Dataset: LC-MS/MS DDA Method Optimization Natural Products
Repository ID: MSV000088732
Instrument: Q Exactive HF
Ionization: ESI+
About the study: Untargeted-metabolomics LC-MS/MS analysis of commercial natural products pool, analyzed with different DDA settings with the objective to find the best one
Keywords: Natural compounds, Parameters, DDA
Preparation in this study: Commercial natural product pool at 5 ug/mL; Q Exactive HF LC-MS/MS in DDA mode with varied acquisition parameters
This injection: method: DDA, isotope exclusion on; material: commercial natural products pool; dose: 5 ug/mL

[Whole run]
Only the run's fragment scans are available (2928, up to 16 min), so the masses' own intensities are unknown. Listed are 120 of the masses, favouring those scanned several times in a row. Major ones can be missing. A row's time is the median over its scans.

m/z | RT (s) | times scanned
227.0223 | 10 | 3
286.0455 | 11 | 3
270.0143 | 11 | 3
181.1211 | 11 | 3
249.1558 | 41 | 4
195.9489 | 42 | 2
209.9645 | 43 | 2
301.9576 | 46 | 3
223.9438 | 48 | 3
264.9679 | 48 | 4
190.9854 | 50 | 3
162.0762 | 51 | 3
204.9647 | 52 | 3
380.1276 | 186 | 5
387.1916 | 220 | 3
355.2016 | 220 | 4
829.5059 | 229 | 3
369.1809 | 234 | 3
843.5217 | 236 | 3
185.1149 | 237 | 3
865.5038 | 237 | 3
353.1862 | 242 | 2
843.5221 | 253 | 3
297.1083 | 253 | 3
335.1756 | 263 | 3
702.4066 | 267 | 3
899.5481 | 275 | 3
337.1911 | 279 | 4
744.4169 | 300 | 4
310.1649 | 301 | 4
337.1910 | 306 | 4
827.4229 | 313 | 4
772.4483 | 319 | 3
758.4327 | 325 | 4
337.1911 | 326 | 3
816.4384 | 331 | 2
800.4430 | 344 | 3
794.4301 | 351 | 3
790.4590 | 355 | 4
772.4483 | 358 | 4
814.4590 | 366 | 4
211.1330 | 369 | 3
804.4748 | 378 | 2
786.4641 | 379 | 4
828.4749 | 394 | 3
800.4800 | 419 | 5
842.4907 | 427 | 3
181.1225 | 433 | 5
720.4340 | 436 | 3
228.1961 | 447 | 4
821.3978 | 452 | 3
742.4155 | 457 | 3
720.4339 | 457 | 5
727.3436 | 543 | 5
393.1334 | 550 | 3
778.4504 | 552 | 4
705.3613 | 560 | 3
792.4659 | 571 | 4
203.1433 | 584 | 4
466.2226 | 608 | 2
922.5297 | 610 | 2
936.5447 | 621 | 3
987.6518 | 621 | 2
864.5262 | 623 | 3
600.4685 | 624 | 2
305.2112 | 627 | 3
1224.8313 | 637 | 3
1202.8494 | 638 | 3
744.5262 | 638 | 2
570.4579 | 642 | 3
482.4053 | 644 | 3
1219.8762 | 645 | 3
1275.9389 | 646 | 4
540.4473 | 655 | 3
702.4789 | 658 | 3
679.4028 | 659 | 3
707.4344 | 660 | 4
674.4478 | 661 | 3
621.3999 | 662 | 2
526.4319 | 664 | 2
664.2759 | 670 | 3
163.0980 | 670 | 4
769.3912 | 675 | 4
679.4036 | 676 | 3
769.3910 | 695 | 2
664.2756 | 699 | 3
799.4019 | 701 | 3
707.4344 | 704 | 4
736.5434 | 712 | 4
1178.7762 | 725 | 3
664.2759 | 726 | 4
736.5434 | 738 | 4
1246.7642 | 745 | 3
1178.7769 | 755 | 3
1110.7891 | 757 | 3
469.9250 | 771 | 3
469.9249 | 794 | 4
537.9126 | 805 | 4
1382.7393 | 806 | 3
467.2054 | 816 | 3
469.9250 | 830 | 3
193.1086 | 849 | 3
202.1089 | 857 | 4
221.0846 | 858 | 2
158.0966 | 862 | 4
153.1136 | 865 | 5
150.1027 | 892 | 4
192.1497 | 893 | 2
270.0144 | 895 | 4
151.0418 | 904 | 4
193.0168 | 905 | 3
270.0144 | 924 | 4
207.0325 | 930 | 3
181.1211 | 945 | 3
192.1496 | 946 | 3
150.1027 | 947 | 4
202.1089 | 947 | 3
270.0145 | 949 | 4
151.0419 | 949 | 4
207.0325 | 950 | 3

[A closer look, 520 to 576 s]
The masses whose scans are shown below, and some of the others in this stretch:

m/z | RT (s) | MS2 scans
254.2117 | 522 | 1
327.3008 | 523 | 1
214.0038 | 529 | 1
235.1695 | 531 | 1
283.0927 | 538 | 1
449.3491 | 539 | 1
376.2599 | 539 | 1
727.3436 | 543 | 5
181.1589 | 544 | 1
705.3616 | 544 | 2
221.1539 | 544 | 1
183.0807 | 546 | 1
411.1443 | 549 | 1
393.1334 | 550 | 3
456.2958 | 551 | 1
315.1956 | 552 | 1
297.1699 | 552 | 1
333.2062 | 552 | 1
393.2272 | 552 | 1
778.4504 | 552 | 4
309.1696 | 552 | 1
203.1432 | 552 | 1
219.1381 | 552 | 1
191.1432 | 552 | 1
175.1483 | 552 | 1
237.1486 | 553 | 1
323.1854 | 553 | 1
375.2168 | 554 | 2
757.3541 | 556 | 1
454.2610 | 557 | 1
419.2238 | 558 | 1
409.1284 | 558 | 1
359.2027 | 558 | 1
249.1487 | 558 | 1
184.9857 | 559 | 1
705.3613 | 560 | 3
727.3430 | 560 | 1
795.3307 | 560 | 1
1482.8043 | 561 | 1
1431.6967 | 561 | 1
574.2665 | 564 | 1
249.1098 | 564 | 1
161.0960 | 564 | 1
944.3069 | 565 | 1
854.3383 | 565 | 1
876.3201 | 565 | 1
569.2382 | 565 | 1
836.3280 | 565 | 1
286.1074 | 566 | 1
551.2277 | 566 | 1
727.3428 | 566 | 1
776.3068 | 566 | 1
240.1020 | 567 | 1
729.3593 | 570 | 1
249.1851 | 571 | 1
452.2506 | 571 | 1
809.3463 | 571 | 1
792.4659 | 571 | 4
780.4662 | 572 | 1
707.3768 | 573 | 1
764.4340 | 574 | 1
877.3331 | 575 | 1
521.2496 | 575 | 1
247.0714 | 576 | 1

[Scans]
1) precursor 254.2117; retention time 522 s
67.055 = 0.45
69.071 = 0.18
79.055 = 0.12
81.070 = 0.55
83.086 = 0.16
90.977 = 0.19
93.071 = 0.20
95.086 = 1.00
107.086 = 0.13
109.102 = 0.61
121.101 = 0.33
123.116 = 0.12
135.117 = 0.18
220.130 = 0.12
Peaks explained: 109.102 C8H13+, 95.086 C7H11+, 81.070 C6H9+. Composition C15H28NO2+; not identified further.

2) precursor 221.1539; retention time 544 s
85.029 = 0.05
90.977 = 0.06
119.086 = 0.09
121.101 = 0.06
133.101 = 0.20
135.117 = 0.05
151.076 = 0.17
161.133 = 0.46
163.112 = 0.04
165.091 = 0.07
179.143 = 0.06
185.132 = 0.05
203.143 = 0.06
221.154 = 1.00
Composition C14H21O2+; not identified further.

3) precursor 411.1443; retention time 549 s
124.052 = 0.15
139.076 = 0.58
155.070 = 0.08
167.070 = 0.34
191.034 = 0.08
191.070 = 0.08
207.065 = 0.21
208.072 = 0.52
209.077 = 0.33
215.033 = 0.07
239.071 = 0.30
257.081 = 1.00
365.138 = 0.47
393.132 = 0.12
Fragments: 365.138 C22H21O5+, 257.081 C15H13O4+, 167.070 C9H11O3+, 139.076 C8H11O2+. C23H23O7+; most likely C23H22O7 as [M+H]+. No structure assigned.
Chance of each structure for C23H22O7 [M+H]+: Tephrosin, COc1cc2c(cc1OC)C1(O)C(=O)c3ccc4c(c3OC1CO2)C=CC(C)(C)O4 (28%); alpha-Toxicarol, COc1cc2c(cc1OC)C1C(=O)c3c(O)cc4c(c3OC1CO2)C=CC(C)(C)O4 (12%); [IIN-based: Match], C=C(C)C1Cc2c(ccc3c2OC2COc4cc(OC)c(OC)cc4C2(O)C3=O)O1 (9%); COc1cc2c(cc1OC)C1C(=O)c3ccc4c(c3OC1C(O)O2)C=CC(C)(C)O4 (8%); Sarcolobine, COc1cc2c(cc1OC)C1(O)C(=O)c3ccc4c(c3OC1CO2)C1C(O4)C1(C)C (7%); something else (36%)

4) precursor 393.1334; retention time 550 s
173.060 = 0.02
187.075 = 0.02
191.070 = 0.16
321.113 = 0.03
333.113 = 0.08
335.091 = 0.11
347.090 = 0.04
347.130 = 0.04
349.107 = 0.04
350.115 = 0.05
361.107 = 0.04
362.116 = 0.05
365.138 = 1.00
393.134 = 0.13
Comes out with scan 3, and together they fit one molecule, C23H22O7, as [M+H]+ there and [M+H-H2O]+ here. Level 2: Tephrosin | C23H22O7 | [M+H-H2O]+ | COc1cc2c(cc1OC)C1(O)C(=O)c3ccc4c(c3OC1CO2)C=CC(C)(C)O4 The isomer [IIN-based: Match] (C=C(C)C1Cc2c(ccc3c2OC2COc4cc(OC)c(OC)cc4C2(O)C3=O)O1) fits about as well.

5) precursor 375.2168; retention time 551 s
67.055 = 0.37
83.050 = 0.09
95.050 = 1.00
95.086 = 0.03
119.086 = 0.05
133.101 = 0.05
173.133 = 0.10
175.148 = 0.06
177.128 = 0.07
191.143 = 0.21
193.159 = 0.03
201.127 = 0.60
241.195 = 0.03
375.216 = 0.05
Composition C22H31O5+; not identified further. Likely class: Prenol lipids.

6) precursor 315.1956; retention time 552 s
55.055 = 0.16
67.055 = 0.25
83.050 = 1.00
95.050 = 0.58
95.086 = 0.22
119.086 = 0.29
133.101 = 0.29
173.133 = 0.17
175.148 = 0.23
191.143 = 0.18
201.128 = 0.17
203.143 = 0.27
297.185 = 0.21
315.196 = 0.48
Composition C20H27O3+; not identified further.

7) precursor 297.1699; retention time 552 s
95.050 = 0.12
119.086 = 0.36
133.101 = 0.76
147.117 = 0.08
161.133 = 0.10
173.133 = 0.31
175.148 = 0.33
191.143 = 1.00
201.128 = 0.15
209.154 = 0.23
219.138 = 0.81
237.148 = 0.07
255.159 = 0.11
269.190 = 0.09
Composition C16H25O5+; not identified further.

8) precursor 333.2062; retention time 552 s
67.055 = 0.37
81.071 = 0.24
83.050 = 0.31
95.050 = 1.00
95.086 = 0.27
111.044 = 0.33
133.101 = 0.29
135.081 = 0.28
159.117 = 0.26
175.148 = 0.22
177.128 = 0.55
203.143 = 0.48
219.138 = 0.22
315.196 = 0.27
Composition C20H29O4+; not identified further.

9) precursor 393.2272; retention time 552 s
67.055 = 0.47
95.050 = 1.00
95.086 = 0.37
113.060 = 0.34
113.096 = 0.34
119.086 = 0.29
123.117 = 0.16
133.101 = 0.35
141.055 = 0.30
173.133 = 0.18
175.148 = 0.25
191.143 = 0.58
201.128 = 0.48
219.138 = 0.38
Assigned ions: 201.128 C14H17O+, 191.143 C13H19O+, 95.050 C6H7O+, 67.055 C5H7+. Forskolin, C22H34O7, [M+H-H2O]+, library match (level 2). SMILES C=CC1(C)CC(=O)C2(O)C(C)(O1)C(OC(C)=O)C(O)C1C(C)(C)CCC(O)C12C. Class: Prenol lipids.

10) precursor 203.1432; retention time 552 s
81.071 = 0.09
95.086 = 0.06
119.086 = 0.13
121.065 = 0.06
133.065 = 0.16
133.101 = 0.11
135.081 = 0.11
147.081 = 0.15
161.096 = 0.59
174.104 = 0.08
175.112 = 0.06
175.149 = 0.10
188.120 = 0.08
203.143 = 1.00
Composition C14H19O+; not identified further.

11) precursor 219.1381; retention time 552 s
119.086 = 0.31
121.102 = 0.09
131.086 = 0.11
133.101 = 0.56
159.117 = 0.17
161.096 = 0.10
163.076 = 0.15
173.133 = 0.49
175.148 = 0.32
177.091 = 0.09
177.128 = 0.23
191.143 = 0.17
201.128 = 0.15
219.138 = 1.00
Assigned ions: 175.148 C13H19+, 173.133 C13H17+, 133.101 C10H13+, 119.086 C9H11+. Composition C14H19O2+; not identified further.

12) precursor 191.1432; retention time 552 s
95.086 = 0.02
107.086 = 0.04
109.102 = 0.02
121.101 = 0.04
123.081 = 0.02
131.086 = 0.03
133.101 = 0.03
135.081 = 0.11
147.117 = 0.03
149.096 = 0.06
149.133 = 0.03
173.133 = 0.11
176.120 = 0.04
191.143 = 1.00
Composition C13H19O+; not identified further.

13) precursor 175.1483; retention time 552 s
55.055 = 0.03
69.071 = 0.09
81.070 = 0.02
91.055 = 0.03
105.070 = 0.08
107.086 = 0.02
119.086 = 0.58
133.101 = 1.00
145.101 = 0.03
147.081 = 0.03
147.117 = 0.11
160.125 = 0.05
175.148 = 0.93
Assigned ions: 147.117 C11H15+, 133.101 C10H13+, 119.086 C9H11+, 69.071 C5H9+. Composition C13H19+; not identified further.
Chance of each structure for C13H20O [M+H-H2O]+: 2,5,5-trimethyl-1,3,6,7-tetrahydronaphthalen-2-ol, CC1(O)CC=C2C(=CCCC2(C)C)C1 (12%); CC1=CC2=CC(O)CC(C)(C)C2CC1 (in silico) (3%); something else (85%)

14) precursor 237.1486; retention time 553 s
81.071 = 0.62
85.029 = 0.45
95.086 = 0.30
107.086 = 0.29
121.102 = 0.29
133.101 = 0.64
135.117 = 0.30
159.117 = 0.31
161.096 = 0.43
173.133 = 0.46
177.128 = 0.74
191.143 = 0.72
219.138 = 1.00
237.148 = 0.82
Assigned ions: 219.138 C14H19O2+, 177.128 C12H17O+. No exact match. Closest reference: Dihydroartemisinin, CC1CCC2C(C)C(O)OC3OC4(C)CCC1C32OO4 ([M+H-2H2O]+ 249.1485), shifted by -12.0000 (-C). Ion formula C14H21O3+. The link is tentative.

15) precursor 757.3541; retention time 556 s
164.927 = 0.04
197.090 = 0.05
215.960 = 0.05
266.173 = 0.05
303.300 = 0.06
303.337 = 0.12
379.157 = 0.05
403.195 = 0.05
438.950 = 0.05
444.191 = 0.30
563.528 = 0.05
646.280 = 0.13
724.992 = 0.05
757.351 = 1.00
C38H50N6NaO9+; most likely C38H50N6O9 as [M+Na]+. No structure assigned. A better scan would help confirm this.

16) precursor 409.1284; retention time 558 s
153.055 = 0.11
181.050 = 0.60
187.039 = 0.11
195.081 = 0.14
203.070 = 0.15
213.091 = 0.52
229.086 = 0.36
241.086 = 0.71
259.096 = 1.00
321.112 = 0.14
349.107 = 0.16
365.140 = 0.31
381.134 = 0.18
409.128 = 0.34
Composition C23H21O7+; not identified further.

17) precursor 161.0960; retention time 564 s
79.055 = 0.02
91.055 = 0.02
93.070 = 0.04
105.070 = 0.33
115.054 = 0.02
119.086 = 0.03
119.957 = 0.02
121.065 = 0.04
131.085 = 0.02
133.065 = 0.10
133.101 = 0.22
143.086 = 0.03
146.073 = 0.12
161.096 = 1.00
Fragments: 133.101 C10H13+, 105.070 C8H9+. Composition C11H13O+; not identified further.
Chance of each structure: 2,8-dimethyl-3,4-dihydro-2H-chromen-4-ol, Cc1cccc2c1OC(C)CC2O as [M+H-H2O]+ (4%); 2,6-dimethyl-2H-chromene, Cc1ccc2c(c1)C=CC(C)O2 as [M+H]+ (3%); 2,7-dimethyl-2H-chromene, Cc1ccc2c(c1)OC(C)C=C2 as [M+H]+ (3%); Cc1ccc2c(c1)C(O)C(C)CO2 as [M+H-H2O]+ (in silico) (3%); something else (87%)

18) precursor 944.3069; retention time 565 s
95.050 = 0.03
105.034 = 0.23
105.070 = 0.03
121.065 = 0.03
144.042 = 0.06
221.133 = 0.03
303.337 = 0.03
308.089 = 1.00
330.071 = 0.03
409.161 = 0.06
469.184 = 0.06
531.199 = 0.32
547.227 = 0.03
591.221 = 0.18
Tentative composition C48H50F3NNaO14+.
Chance of each structure for C48H50F3NO14 [M+Na]+: CC(=O)OC1C(=O)C2(C)C(O)CC3OCC3(OC(C)=O)C2C(OC(=O)c2ccccc2)C2(O)CC(OC(=O)C(O)C(NC(=O)c3ccccc3)c3ccc(C(F)(F)F)cc3)C(C)=C1C2(C)C (28%); CC(=O)OC1C(=O)C2(C)C(O)CC3OCC3(OC(C)=O)C2C(OC(=O)c2ccccc2)C2C(O)C(OC(=O)C(O)C(NC(=O)c3ccccc3)c3ccc(C(F)(F)F)cc3)C(C)=C1C2(C)C (3%); something else (69%)

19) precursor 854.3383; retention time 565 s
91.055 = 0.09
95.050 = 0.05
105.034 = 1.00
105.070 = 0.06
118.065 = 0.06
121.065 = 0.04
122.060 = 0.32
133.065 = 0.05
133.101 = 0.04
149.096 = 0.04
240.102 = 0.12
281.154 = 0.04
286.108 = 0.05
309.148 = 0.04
Tentatively Paclitaxel, CC(=O)OC1C(=O)C2(C)C(O)CC3OCC3(OC(C)=O)C2C(OC(=O)c2ccccc2)C2(O)CC(OC(=O)C(O)C(NC(=O)c3ccccc3)c3ccccc3)C(C)=C1C2(C)C (C47H51NO14, [M+H]+). Likely class: Prenol lipids.
Chance of each structure for C47H51NO14 [M+H]+: Paclitaxel, CC(=O)OC1C(=O)C2(C)C(O)CC3OCC3(OC(C)=O)C2C(OC(=O)c2ccccc2)C2(O)CC(OC(=O)C(O)C(NC(=O)c3ccccc3)c3ccccc3)C(C)=C1C2(C)C (53%); CC(=O)OC1C(=O)C2(C)C(O)CC3OCC3(OC(=O)c3ccccc3)C2C(OC(C)=O)C2(O)CC(OC(=O)C(O)C(NC(=O)c3ccccc3)c3ccccc3)C(C)=C1C2(C)C (5%); something else (42%)

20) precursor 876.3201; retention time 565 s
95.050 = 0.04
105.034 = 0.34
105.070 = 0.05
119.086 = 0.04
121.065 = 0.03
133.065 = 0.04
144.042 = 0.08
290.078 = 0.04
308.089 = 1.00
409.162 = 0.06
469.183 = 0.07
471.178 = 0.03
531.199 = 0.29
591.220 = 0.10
Comes out with scan 19, and the two masses fit one molecule, C47H51NO14, as [M+H]+ there and [M+Na]+ here. Tentatively Paclitaxel, CC(=O)OC1C(=O)C2(C)C(O)CC3OCC3(OC(C)=O)C2C(OC(=O)c2ccccc2)C2(O)CC(OC(=O)C(O)C(NC(=O)c3ccccc3)c3ccccc3)C(C)=C1C2(C)C (C47H51NO14, [M+Na]+).
Chance of each structure for C47H51NO14 [M+Na]+: Paclitaxel, CC(=O)OC1C(=O)C2(C)C(O)CC3OCC3(OC(C)=O)C2C(OC(=O)c2ccccc2)C2(O)CC(OC(=O)C(O)C(NC(=O)c3ccccc3)c3ccccc3)C(C)=C1C2(C)C (56%); CC(=O)OC1C(=O)C2(C)C(O)CC3OCC3(OC(=O)c3ccccc3)C2C(OC(C)=O)C2(O)CC(OC(=O)C(O)C(NC(=O)c3ccccc3)c3ccccc3)C(C)=C1C2(C)C (5%); CC(=O)OC1C(=O)C2(C)C(O)CC(OC(C)=O)C3(CO3)C2C(OC(=O)c2ccccc2)C2(O)CC(OC(=O)C(O)C(NC(=O)c3ccccc3)c3ccccc3)C(C)=C1C2(C)C (4%); something else (35%)

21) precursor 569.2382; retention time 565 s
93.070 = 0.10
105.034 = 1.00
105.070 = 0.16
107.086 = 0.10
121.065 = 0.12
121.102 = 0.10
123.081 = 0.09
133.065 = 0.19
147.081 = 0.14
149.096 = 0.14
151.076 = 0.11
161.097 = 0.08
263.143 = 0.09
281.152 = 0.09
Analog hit: Baccatin III | CC(=O)OC1=C2C(C)C(O)CC(O)(C(OC(=O)c3ccccc3)C3C4(OC(C)=O)COC4CC(O)C3(C)C1=O)C2(C)C | [M+H]+ | delta -18.0106 | -H2O. That gives C31H37O10+. The link is tentative.

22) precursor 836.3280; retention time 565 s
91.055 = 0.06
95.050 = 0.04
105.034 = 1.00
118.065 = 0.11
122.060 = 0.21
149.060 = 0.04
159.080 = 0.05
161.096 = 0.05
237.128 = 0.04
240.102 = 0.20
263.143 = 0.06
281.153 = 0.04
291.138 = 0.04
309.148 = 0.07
Elutes with scan 19, and together they fit one molecule, C47H51NO14, as [M+H]+ there and [M+H-H2O]+ here. The ion is then C47H50NO13+.

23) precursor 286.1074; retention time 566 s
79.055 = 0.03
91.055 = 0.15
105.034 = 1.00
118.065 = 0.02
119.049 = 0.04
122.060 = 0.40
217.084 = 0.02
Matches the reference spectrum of N-Benzoyl-(2R,3S)-3-phenylisoserine. Formula C16H15NO4, ion [M+H]+, structure O=C(NC(c1ccccc1)C(O)C(=O)O)c1ccccc1.

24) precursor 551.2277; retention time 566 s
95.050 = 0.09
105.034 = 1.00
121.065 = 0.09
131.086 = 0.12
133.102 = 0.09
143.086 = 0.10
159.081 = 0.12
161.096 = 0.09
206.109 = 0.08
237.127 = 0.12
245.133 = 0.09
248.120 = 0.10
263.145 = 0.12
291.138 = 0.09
Composition C31H35O9+; not identified further.

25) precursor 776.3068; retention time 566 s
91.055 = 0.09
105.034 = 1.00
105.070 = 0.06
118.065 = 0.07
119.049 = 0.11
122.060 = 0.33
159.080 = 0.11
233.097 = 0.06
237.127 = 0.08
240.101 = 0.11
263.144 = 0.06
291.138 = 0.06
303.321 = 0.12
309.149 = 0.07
Peaks explained: 122.060 C7H8NO+, 105.034 C7H5O+. Tentative composition C45H46NO11+.
Chance of each structure: CC(=O)OC1C2=C(C)C(OC(=O)C(O)C(NC(=O)c3ccccc3)c3ccccc3)CC(O)(C(OC(=O)c3ccccc3)c3ccccc3C1OC(C)=O)C2(C)C as [M+H]+ (14%); C=C1C2=CC(=O)C3(C)C(O)CC4OCC4(OC(C)=O)C3C(OC(=O)c3ccccc3)C(O)(CC1OC(=O)C(O)C(NC(=O)c1ccccc1)c1ccccc1)C2(C)C as [M+H-H2O]+ (7%); something else (79%)

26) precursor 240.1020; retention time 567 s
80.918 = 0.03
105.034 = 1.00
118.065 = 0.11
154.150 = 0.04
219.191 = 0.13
Fragment formulas: 118.065 C8H8N+, 105.034 C7H5O+. C15H14NO2+; most likely C15H13NO2 as [M+H]+. No structure assigned.
Chance of each structure for C15H13NO2 [M+H]+: n-(2-oxo-2-phenylethyl)benzamide, O=C(CNC(=O)c1ccccc1)c1ccccc1 (12%); something else (88%)

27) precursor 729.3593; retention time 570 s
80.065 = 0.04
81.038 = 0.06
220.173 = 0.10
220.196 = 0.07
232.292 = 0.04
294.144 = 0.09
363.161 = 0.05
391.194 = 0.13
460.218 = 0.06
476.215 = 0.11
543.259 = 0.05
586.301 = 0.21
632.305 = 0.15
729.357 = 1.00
C37H50N6NaO8+; most likely C37H50N6O8 as [M+Na]+. No structure assigned.
Chance of each structure for C37H50N6O8 [M+Na]+: CCCC=CC=CC(=O)NC(Cc1ccccc1)C(=O)NC1COC(=O)C2CCCN2C(=O)C(C)NC(=O)C(C)N(C)C(=O)C2CCCN2C1=O (in silico) (14%); something else (86%)

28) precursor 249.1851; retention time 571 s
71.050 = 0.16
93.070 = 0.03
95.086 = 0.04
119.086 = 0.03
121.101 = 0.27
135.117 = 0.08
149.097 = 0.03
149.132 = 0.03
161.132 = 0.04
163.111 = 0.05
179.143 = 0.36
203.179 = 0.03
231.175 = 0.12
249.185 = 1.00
C16H25O2+; most likely C16H24O2 as [M+H]+. No structure assigned.

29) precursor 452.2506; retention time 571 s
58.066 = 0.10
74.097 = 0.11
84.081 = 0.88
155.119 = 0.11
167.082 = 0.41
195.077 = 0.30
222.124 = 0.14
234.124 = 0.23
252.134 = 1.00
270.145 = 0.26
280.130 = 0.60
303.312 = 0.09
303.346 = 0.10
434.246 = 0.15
Composition C21H34N5O6+; not identified further.

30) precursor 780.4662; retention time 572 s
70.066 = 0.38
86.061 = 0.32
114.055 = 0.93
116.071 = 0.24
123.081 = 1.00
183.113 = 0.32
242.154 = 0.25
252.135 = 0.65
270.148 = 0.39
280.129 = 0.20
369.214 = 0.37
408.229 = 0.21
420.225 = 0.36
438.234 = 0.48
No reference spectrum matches. No confident formula. Low-mass fragments fit 123.081 C8H11O+, 116.071 C5H10NO2+, 114.055 C5H8NO2+, 86.061 C4H8NO+.

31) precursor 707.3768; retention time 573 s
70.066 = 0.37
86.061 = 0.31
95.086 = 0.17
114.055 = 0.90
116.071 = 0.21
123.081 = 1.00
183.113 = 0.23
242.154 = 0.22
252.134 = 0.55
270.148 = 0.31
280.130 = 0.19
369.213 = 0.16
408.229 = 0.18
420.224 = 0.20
Comes out with scan 27, and together they fit one molecule, C37H50N6O8, as [M+Na]+ there and [M+H]+ here. The ion is then C37H51N6O8+.
Chance of each structure for C37H50N6O8 [M+H]+: CCCC=CC=CC(=O)NC(Cc1ccccc1)C(=O)NC1COC(=O)C2CCCN2C(=O)C(C)NC(=O)C(C)N(C)C(=O)C2CCCN2C1=O (in silico) (19%); something else (81%)

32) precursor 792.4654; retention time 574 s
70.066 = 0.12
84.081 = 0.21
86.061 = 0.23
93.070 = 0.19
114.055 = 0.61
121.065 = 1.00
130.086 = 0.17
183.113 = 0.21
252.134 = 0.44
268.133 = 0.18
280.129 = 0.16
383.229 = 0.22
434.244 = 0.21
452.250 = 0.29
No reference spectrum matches. No confident formula. Low-mass fragments fit 121.065 C8H9O+, 114.055 C5H8NO2+, 93.070 C7H9+, 86.061 C4H8NO+, 84.081 C5H10N+.

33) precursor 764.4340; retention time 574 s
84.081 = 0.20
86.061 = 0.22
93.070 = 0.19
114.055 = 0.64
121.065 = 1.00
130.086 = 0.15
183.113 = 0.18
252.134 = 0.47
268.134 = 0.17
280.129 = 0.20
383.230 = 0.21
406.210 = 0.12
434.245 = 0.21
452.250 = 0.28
Fragments: 121.065 C8H9O+, 114.055 C5H8NO2+. Tentative composition C40H58N7O8+.

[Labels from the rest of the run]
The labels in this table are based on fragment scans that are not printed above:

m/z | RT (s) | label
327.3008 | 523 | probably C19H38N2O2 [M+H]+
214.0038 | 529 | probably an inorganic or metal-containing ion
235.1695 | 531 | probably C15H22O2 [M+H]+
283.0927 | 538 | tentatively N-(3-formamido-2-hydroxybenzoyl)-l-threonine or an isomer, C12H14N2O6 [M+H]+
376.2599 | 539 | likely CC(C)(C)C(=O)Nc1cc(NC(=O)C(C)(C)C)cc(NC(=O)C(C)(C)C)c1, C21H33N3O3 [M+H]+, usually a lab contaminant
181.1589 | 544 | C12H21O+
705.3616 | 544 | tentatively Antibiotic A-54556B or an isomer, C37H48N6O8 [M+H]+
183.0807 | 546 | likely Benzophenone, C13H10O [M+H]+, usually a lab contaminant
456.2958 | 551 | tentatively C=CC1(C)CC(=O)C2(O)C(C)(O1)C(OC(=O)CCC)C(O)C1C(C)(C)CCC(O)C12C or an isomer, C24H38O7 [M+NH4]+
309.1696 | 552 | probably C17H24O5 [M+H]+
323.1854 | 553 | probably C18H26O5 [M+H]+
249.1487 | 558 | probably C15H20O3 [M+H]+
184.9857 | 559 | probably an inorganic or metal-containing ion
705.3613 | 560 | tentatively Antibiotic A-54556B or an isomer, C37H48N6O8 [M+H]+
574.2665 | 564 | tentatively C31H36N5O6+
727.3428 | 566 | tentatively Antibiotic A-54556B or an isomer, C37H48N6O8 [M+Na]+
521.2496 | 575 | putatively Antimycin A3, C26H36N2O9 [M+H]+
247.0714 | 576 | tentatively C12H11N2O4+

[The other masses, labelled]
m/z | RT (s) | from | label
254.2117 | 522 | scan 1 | C15H28NO2+
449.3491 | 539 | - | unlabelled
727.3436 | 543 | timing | probably [M+Na]+ of the molecule that gives 705.3616 (tentatively Antibiotic A-54556B or an isomer)
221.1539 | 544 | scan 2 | C14H21O2+
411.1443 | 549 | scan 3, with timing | probably [M+H]+ of the molecule that gives 393.1334 (putatively Tephrosin or an isomer)
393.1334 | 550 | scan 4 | putatively Tephrosin or an isomer, C23H22O7 [M+H-H2O]+
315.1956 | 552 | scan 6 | C20H27O3+
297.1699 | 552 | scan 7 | C16H25O5+
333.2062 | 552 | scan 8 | C20H29O4+
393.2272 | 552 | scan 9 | putatively Forskolin, C22H34O7 [M+H-H2O]+
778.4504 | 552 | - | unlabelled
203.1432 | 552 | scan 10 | C14H19O+
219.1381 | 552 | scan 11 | C14H19O2+
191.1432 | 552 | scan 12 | C13H19O+
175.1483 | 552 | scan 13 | C13H19+
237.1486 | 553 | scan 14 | C14H21O3+
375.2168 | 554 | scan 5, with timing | probably [M+H-2H2O]+ of the molecule that gives 393.2272 (putatively Forskolin)
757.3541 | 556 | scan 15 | probably C38H50N6O9 [M+Na]+
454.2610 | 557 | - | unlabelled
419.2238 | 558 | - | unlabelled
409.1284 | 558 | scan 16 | C23H21O7+
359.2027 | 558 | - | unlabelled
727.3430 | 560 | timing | probably [M+Na]+ of the molecule that gives 705.3613 (tentatively Antibiotic A-54556B or an isomer)
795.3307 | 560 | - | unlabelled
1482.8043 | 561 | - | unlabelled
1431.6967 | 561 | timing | probably [2M+Na]+ of the molecule that gives 705.3613 (tentatively Antibiotic A-54556B or an isomer)
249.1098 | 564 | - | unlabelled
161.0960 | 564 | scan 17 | C11H13O+
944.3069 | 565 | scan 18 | tentatively C48H50F3NNaO14+
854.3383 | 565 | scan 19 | tentatively Paclitaxel, C47H51NO14 [M+H]+
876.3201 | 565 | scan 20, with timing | probably [M+Na]+ of the molecule that gives 854.3383 (tentatively Paclitaxel)
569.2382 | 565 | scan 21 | C31H37O10+
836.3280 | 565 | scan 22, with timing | probably [M+H-H2O]+ of the molecule that gives 854.3383 (tentatively Paclitaxel)
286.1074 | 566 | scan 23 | putatively N-Benzoyl-(2R,3S)-3-phenylisoserine, C16H15NO4 [M+H]+
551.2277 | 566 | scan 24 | C31H35O9+
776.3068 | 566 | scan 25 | tentatively C45H46NO11+
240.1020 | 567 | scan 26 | probably C15H13NO2 [M+H]+
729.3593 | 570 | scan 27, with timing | probably [M+Na]+ of the molecule that gives 707.3768 (C37H50N6O8)
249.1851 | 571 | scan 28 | probably C16H24O2 [M+H]+
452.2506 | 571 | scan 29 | C21H34N5O6+
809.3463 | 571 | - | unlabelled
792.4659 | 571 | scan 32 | unlabelled
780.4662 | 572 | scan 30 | unlabelled
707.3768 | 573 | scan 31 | probably C37H50N6O8 [M+H]+
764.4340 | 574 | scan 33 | tentatively C40H58N7O8+
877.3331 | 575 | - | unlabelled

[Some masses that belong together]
- At 544 s, 2 masses probably come from one molecule, tentatively Antibiotic A-54556B or an isomer (C37H48N6O8): 705.3616 [M+H]+ and 727.3436 [M+Na]+.
- At 550 s, 2 masses probably come from one molecule, putatively Tephrosin or an isomer (C23H22O7): 393.1334 [M+H-H2O]+ and 411.1443 [M+H]+.
- At 552 s, 2 masses probably come from one molecule, putatively Forskolin (C22H34O7): 393.2272 [M+H-H2O]+ and 375.2168 [M+H-2H2O]+.
- At 560 s, 3 masses probably come from one molecule, tentatively Antibiotic A-54556B or an isomer (C37H48N6O8): 705.3613 [M+H]+, 727.3430 [M+Na]+ and 1431.6967 [2M+Na]+.
- At 565 s, 3 masses probably come from one molecule, tentatively Paclitaxel (C47H51NO14): 854.3383 [M+H]+, 876.3201 [M+Na]+ and 836.3280 [M+H-H2O]+.
- At 573 s, 2 masses probably come from one molecule, C37H50N6O8: 707.3768 [M+H]+ and 729.3593 [M+Na]+.